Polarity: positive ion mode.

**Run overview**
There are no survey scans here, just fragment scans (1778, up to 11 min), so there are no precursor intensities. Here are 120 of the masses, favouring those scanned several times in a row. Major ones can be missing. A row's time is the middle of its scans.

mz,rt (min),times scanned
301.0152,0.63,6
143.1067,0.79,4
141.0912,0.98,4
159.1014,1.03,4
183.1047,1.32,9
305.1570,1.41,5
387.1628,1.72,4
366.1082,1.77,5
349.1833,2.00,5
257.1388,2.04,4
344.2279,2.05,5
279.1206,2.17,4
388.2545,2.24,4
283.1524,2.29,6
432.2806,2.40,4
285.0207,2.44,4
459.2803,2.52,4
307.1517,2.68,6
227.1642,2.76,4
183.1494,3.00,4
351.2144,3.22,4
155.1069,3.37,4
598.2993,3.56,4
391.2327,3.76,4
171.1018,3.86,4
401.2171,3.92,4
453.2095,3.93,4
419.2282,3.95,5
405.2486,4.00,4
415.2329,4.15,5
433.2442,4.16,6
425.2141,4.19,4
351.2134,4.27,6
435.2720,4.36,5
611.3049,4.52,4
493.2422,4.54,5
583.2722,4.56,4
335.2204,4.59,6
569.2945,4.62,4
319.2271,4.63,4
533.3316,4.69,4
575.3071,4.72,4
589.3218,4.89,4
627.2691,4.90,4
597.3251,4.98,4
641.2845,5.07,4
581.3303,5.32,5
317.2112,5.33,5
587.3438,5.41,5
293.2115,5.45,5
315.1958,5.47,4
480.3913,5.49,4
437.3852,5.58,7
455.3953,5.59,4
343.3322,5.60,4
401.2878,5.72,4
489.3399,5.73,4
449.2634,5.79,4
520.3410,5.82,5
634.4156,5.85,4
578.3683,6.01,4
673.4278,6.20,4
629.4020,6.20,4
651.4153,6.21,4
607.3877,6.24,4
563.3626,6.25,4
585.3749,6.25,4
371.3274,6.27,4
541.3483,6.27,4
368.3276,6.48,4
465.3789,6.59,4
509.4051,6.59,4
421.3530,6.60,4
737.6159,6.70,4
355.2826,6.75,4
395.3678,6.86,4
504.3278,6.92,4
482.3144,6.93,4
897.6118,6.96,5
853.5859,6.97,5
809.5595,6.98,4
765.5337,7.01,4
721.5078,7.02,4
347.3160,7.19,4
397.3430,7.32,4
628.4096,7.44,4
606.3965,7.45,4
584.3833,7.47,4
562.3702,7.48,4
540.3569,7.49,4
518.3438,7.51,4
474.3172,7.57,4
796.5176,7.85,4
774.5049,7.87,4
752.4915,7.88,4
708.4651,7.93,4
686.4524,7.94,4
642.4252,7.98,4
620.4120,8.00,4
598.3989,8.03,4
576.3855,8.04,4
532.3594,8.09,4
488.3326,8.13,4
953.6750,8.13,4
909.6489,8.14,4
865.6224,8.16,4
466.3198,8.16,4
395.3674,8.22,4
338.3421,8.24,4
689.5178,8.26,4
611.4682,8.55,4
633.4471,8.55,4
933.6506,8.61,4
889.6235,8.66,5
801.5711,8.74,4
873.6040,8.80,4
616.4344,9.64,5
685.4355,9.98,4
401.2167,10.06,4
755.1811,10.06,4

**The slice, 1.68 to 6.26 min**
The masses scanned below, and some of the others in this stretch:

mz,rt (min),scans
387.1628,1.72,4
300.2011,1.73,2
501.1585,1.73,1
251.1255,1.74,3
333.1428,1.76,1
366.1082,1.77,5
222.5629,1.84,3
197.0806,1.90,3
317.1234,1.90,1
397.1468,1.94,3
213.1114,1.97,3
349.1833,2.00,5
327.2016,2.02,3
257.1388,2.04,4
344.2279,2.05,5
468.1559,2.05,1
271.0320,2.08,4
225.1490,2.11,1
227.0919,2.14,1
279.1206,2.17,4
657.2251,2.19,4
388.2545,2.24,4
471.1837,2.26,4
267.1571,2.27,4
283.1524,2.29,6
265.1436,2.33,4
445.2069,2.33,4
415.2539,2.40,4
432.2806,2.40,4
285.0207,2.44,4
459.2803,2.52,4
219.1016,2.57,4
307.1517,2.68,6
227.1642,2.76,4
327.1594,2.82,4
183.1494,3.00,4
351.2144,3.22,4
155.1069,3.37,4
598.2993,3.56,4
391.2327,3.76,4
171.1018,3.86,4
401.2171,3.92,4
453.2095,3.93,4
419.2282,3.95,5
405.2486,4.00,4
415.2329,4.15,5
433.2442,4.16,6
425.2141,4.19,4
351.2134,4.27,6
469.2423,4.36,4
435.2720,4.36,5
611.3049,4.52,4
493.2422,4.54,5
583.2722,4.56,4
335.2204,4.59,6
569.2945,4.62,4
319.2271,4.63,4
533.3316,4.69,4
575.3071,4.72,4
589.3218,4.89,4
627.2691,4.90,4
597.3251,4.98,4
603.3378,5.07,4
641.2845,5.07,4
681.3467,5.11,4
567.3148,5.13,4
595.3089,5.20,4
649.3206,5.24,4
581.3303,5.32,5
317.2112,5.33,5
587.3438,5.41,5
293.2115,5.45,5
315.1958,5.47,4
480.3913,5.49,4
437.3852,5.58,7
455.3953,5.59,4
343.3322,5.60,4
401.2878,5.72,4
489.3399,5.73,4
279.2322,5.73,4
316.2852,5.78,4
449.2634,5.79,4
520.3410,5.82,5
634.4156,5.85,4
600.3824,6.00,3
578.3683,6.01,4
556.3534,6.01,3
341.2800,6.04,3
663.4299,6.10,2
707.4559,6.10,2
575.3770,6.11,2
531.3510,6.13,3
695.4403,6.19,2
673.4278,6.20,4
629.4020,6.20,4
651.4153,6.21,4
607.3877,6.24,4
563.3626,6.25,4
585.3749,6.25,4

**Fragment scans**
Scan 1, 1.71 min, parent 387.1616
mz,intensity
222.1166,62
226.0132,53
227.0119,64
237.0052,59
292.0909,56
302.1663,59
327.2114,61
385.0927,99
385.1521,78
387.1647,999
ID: Best ion formula, uncertain: C16H28NaO9+. The call may need more than this one scan.

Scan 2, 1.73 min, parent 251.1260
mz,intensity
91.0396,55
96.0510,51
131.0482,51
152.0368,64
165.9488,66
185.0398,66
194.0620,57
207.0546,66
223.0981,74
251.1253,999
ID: Best ion formula, uncertain: C12H20NaO4+. A better scan would help confirm this.

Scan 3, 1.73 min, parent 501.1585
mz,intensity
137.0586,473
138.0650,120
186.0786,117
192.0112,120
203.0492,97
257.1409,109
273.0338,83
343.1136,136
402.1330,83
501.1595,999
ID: Best ion formula, uncertain: C20H30NaO13+. A better scan would help confirm this.

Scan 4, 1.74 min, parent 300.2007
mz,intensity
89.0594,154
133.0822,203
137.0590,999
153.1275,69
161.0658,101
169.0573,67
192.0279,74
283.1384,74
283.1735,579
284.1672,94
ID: [M+NH4]+ of C12H26O7; best candidate, uncertain: Hexaethylene glycol, OCCOCCOCCOCCOCCOCCO. A better scan would help confirm this.
Fragment ions:
  153.1275 C10H17O+
  137.0590 C8H9O2+
  89.0594 C4H9O2+
Structure candidates for C12H26O7 [M+NH4]+, most likely first:
  Hexaethylene glycol, OCCOCCOCCOCCOCCOCCO (67%)
  none of these (33%)

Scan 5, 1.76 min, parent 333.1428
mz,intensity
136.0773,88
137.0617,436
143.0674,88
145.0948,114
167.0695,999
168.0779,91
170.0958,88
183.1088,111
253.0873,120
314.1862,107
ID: Fragments with one fitting formula: 170.0958 C12H12N+. No formula scored well. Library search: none.

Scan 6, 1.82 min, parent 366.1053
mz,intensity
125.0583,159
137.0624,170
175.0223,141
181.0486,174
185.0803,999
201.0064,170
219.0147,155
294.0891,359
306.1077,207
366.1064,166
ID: No formula scored well. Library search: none.

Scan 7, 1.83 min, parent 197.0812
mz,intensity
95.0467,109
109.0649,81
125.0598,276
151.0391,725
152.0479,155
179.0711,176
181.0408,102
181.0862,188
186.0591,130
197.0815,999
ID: Likely formula C10H12O4 ([M+H]+, ion C10H13O4+).
Fragment ions:
  197.0815 C10H13O4+ precursor
  179.0711 C10H11O3+ loss of H2O
  151.0391 C8H7O3+ loss of C2H6O
  125.0598 C7H9O2+ loss of C3H4O2
  109.0649 C7H9O+ loss of C3H4O3

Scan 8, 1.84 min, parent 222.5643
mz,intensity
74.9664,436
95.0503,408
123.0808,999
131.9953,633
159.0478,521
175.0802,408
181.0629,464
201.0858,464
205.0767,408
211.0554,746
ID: No formula scored well. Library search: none.

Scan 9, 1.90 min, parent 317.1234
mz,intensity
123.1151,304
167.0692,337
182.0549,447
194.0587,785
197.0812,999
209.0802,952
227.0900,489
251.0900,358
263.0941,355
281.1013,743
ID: Ion formula C14H21O8+; adduct and structure open. A better scan would help confirm this.

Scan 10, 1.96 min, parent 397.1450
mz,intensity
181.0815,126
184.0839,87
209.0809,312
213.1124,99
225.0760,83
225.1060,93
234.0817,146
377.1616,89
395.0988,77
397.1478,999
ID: Best ion formula, uncertain: C17H26NaO9+. A better scan would help confirm this.

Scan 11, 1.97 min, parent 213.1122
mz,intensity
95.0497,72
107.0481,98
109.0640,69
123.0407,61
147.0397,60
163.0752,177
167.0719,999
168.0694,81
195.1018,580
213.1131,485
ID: Best ion formula, uncertain: C11H17O4+.

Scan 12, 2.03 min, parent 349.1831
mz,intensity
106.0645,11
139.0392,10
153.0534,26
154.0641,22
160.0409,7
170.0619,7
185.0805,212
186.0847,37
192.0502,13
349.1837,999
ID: [M+Na]+ of C14H30O8; best candidate, uncertain: heptaethylene glycol, OCCOCCOCCOCCOCCOCCOCCO. This ion alone may not settle the call.
Fragment ions:
  349.1837 C14H30NaO8+ precursor
  185.0805 C9H13O4+
  139.0392 C7H7O3+

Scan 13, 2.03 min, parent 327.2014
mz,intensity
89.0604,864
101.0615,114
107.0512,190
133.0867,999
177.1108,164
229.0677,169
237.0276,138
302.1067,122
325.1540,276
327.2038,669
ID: Comes out with scan 12, and together they fit one molecule, C14H30O8, as [M+Na]+ there and [M+H]+ here. Going by this scan only: Fragments with one fitting formula: 133.0867 C6H13O3+, 89.0604 C4H9O2+. Commonly read as 133.0867 (polyethylene glycol unit), 89.0604 (polyethylene glycol unit), though other structures fit. Formula candidates: C14H31O8+ 0.09. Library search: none.

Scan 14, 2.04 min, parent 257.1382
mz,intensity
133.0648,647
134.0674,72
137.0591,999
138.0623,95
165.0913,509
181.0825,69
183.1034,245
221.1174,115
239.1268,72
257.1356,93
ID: Best ion formula, uncertain: C13H21O5+. A better scan would help confirm this.
Fragment ions:
  257.1356 C13H21O5+ precursor
  221.1174 C13H17O3+ loss of 2 H2O
  165.0913 C10H13O2+ loss of C3H8O3
  137.0591 C8H9O2+ loss of C5H12O3
  133.0648 C9H9O+

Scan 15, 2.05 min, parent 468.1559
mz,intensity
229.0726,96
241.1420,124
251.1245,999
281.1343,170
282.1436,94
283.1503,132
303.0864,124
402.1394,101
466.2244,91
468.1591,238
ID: No formula scored well. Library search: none.

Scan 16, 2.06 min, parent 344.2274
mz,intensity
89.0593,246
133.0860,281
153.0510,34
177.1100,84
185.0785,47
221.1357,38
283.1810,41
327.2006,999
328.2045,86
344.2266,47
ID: Elutes with scan 12, and the two masses fit one molecule, C14H30O8, as [M+Na]+ there and [M+NH4]+ here. [M+NH4]+ of C14H30O8; best candidate, uncertain: heptaethylene glycol, OCCOCCOCCOCCOCCOCCOCCO. A better scan would help confirm this.
Fragment ions:
  344.2266 C14H34NO8+ precursor
  327.2006 C14H31O8+ loss of NH3
  133.0860 C6H13O3+
  89.0593 C4H9O2+
Structure candidates for C14H30O8 [M+NH4]+, most likely first:
  heptaethylene glycol, OCCOCCOCCOCCOCCOCCOCCO (57%)
  none of these (43%)

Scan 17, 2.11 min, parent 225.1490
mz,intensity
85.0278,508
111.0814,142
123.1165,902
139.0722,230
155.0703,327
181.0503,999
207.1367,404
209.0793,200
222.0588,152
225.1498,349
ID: Best ion formula, uncertain: C13H21O3+.

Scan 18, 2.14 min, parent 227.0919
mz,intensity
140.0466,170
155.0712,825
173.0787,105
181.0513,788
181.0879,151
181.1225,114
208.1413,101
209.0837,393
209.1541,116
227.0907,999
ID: Likely formula C11H14O5 ([M+H]+, ion C11H15O5+).

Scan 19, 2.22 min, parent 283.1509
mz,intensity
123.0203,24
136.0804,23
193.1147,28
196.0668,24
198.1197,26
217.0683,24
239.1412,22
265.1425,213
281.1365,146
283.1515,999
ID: Best ion formula, uncertain: C13H24NaO5+. A better scan would help confirm this.

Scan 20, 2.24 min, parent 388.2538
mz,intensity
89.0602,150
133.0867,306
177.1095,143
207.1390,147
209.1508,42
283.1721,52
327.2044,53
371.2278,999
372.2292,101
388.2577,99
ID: [M+NH4]+ of C16H34O9; best candidate, uncertain: Octaethylene glycol, OCCOCCOCCOCCOCCOCCOCCOCCO. A better scan would help confirm this.
Fragment ions:
  388.2577 C16H38NO9+ precursor
  371.2278 C16H35O9+ loss of NH3
  207.1390 C13H19O2+
  133.0867 C6H13O3+
  89.0602 C4H9O2+
Structure candidates for C16H34O9 [M+NH4]+, most likely first:
  Octaethylene glycol, OCCOCCOCCOCCOCCOCCOCCOCCO (56%)
  none of these (44%)

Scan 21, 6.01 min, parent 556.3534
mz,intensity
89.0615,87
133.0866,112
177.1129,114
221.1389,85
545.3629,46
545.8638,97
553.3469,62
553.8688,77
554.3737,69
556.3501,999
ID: Fragments with one fitting formula: 133.0866 C6H13O3+. Commonly read as 133.0866 (polyethylene glycol unit), though other structures fit. No formula scored well. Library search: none.

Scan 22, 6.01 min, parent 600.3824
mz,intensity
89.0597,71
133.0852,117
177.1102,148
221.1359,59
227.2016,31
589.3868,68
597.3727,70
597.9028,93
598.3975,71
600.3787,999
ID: Fragments with one fitting formula: 89.0597 C4H9O2+. Commonly read as 89.0597 (polyethylene glycol unit), though other structures fit. No formula scored well. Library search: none.

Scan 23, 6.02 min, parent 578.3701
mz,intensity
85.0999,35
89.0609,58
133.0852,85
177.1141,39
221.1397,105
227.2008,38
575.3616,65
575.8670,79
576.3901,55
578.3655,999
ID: No formula scored well. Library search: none.

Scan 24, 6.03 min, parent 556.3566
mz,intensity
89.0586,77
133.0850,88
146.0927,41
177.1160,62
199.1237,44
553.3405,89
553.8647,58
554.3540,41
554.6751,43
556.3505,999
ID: Fragments with one fitting formula: 146.0927 C5H12N3O2+. No formula scored well. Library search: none.

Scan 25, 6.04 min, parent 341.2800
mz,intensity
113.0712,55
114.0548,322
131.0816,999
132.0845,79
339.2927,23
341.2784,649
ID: Likely formula C19H36N2O3 ([M+H]+, ion C19H37N2O3+). A better scan would help confirm this.
Fragment ions:
  341.2784 C19H37N2O3+ precursor
  131.0816 C5H11N2O2+
  114.0548 C5H8NO2+
  113.0712 C5H9N2O+

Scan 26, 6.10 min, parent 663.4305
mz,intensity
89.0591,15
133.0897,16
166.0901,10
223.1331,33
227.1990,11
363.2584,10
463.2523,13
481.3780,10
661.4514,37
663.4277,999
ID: Best ion formula, uncertain: C32H64NaO12+. This ion alone may not settle the call.

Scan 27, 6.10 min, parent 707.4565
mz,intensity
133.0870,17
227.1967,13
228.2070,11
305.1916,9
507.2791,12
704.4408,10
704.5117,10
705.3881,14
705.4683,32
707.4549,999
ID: Best ion formula, uncertain: C34H68NaO13+. A better scan would help confirm this.

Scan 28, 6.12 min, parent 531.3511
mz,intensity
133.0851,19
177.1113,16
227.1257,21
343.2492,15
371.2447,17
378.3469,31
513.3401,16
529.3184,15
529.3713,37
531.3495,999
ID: Best ion formula, uncertain: C26H52NaO9+. This ion alone may not settle the call.

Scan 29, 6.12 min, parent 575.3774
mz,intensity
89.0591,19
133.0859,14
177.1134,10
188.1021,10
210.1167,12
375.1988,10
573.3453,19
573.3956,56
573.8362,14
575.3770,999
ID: Best ion formula, uncertain: C28H56NaO10+. A better scan would help confirm this.

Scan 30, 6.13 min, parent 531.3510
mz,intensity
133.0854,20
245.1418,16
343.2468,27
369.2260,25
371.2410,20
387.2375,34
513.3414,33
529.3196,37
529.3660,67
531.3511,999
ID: Best ion formula, uncertain: C26H52NaO9+. This ion alone may not settle the call.

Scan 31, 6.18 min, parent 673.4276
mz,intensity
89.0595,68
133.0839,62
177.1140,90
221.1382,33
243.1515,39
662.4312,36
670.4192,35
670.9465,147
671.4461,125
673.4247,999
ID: Fragments with one fitting formula: 89.0595 C4H9O2+. Commonly read as 89.0595 (polyethylene glycol unit), though other structures fit. No formula scored well. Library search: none.

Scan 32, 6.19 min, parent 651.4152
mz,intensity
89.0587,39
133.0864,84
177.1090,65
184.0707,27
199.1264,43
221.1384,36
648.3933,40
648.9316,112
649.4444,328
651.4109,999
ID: Fragments with one fitting formula: 133.0864 C6H13O3+. Commonly read as 133.0864 (polyethylene glycol unit), though other structures fit. No formula scored well. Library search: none.

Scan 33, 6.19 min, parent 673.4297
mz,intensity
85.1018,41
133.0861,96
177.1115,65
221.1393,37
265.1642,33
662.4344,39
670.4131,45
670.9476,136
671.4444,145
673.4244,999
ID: Fragments with one fitting formula: 133.0861 C6H13O3+, 85.1018 C6H13+. Commonly read as 133.0861 (polyethylene glycol unit), though other structures fit. No formula scored well. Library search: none.

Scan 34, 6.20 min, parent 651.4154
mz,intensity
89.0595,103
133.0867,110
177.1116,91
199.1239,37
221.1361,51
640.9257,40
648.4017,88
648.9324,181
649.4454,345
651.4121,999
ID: Fragments with one fitting formula: 133.0867 C6H13O3+, 89.0595 C4H9O2+. Commonly read as 133.0867 (polyethylene glycol unit), 89.0595 (polyethylene glycol unit), though other structures fit. No formula scored well. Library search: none.

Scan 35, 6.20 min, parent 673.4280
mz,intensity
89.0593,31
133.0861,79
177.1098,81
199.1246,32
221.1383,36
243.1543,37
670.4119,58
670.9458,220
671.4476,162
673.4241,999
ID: Fragments with one fitting formula: 133.0861 C6H13O3+, 89.0593 C4H9O2+. Commonly read as 133.0861 (polyethylene glycol unit), though other structures fit. No formula scored well. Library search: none.

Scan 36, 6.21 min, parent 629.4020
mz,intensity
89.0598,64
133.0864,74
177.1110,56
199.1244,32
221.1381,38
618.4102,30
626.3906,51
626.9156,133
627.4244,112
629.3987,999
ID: Fragments with one fitting formula: 133.0864 C6H13O3+, 89.0598 C4H9O2+. Commonly read as 133.0864 (polyethylene glycol unit), 89.0598 (polyethylene glycol unit), though other structures fit. No formula scored well. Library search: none.

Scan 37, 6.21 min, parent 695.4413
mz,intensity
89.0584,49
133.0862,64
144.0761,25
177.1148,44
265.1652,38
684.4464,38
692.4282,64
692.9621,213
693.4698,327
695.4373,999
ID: Fragments with one fitting formula: 133.0862 C6H13O3+. Commonly read as 133.0862 (polyethylene glycol unit), though other structures fit. No formula scored well. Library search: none.

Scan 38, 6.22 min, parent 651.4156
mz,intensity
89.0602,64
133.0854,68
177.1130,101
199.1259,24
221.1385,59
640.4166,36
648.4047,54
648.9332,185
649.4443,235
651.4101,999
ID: Fragments with one fitting formula: 89.0602 C4H9O2+. Commonly read as 89.0602 (polyethylene glycol unit), though other structures fit. No formula scored well. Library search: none.

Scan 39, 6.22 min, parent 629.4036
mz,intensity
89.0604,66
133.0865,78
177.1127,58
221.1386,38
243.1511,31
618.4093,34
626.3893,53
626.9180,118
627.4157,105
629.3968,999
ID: Fragments with one fitting formula: 133.0865 C6H13O3+, 89.0604 C4H9O2+. Commonly read as 133.0865 (polyethylene glycol unit), 89.0604 (polyethylene glycol unit), though other structures fit. No formula scored well. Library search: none.

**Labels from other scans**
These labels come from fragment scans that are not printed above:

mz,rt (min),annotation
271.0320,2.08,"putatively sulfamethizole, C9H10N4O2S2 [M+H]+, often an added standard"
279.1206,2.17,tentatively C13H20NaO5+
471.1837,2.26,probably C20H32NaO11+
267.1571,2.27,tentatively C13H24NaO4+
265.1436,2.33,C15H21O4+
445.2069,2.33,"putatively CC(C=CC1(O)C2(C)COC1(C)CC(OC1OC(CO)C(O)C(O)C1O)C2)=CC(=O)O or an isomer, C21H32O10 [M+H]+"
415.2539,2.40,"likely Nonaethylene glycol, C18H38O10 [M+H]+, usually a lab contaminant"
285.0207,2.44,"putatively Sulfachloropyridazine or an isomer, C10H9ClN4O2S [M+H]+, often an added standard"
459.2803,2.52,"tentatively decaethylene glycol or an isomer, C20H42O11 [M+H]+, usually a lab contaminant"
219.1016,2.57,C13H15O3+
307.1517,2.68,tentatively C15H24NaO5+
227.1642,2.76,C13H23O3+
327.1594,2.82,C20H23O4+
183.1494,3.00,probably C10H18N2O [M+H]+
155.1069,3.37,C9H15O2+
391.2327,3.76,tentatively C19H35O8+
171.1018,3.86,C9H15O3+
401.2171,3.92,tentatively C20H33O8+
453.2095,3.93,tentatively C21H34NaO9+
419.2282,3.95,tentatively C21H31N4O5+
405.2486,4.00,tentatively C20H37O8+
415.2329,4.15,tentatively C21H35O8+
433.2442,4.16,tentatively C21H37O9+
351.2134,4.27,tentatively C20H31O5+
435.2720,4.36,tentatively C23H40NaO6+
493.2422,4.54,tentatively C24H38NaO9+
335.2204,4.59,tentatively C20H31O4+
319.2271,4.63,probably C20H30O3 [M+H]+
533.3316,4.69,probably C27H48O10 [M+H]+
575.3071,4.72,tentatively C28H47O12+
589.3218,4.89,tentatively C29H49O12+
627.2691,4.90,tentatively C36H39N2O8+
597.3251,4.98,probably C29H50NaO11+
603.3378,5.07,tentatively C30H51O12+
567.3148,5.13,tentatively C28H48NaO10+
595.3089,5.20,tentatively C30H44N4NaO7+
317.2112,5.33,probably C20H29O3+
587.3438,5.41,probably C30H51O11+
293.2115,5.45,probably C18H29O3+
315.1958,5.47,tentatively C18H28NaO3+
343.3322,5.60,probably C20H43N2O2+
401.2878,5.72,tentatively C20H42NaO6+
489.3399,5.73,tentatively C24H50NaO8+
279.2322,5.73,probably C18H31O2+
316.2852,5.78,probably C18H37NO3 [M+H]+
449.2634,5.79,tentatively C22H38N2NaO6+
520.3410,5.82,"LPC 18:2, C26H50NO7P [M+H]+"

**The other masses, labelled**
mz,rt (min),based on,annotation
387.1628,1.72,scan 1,tentatively C16H28NaO9+
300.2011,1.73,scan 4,"tentatively Hexaethylene glycol, C12H26O7 [M+NH4]+, usually a lab contaminant"
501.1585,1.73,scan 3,tentatively C20H30NaO13+
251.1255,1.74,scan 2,tentatively C12H20NaO4+
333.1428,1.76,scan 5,unlabelled
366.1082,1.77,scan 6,unlabelled
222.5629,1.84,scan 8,unlabelled
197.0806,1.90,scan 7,probably C10H12O4 [M+H]+
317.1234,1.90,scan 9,probably C14H21O8+
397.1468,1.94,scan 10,tentatively C17H26NaO9+
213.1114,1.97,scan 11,tentatively C11H17O4+
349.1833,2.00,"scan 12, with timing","probably [M+Na]+ of the molecule that gives 344.2279 (tentatively heptaethylene glycol), usually a lab contaminant"
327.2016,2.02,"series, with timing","probably [M+H]+ of the molecule that gives 344.2279 (tentatively heptaethylene glycol), usually a lab contaminant"
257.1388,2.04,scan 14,tentatively C13H21O5+
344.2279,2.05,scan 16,"tentatively heptaethylene glycol, C14H30O8 [M+NH4]+, usually a lab contaminant"
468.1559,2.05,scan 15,unlabelled
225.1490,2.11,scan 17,tentatively C13H21O3+
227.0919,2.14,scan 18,probably C11H14O5 [M+H]+
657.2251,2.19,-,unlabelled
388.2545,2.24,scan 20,"tentatively Octaethylene glycol, C16H34O9 [M+NH4]+, usually a lab contaminant"
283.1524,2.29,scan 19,tentatively C13H24NaO5+
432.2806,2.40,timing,"probably [M+NH4]+ of the molecule that gives 415.2539 (likely Nonaethylene glycol), usually a lab contaminant"
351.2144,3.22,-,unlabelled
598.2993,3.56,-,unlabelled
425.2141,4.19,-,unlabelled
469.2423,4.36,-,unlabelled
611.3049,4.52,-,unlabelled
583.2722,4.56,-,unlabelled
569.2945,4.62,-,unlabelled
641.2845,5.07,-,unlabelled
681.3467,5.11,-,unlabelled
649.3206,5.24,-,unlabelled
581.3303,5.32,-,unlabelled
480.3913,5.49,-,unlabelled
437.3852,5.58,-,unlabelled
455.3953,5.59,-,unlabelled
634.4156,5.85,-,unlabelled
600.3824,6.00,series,"probably an ethoxylated polymer, one of a series 44.026 Da apart in neutral mass"
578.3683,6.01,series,"probably an ethoxylated polymer, one of a series 44.026 Da apart in neutral mass"
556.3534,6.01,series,"probably an ethoxylated polymer, one of a series 44.026 Da apart in neutral mass"
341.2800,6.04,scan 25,probably C19H36N2O3 [M+H]+
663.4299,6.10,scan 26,"tentatively C32H64NaO12+, in a PEG-type series, so probably a contaminant"
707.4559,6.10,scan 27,"tentatively C34H68NaO13+, in a PEG-type series, so probably a contaminant"
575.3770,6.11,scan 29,"tentatively C28H56NaO10+, in a PEG-type series, so probably a contaminant"
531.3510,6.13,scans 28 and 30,"tentatively C26H52NaO9+, in a PEG-type series, so probably a contaminant"
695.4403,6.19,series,"probably an ethoxylated polymer, one of a series 44.026 Da apart in neutral mass"
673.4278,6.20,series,"probably an ethoxylated polymer, one of a series 44.026 Da apart in neutral mass"
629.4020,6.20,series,"probably an ethoxylated polymer, one of a series 44.026 Da apart in neutral mass"
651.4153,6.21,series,"probably an ethoxylated polymer, one of a series 44.026 Da apart in neutral mass"
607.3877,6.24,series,"probably an ethoxylated polymer, one of a series 44.026 Da apart in neutral mass"
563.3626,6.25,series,"probably an ethoxylated polymer, one of a series 44.026 Da apart in neutral mass"
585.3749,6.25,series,"probably an ethoxylated polymer, one of a series 44.026 Da apart in neutral mass"

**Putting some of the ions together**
- At 2.05 min, 3 masses probably come from one molecule, tentatively heptaethylene glycol (C14H30O8), usually a lab contaminant: 344.2279 [M+NH4]+, 327.2016 [M+H]+ and 349.1833 [M+Na]+.
- At 2.40 min, 2 masses probably come from one molecule, likely Nonaethylene glycol (C18H38O10), usually a lab contaminant: 415.2539 [M+H]+ and 432.2806 [M+NH4]+.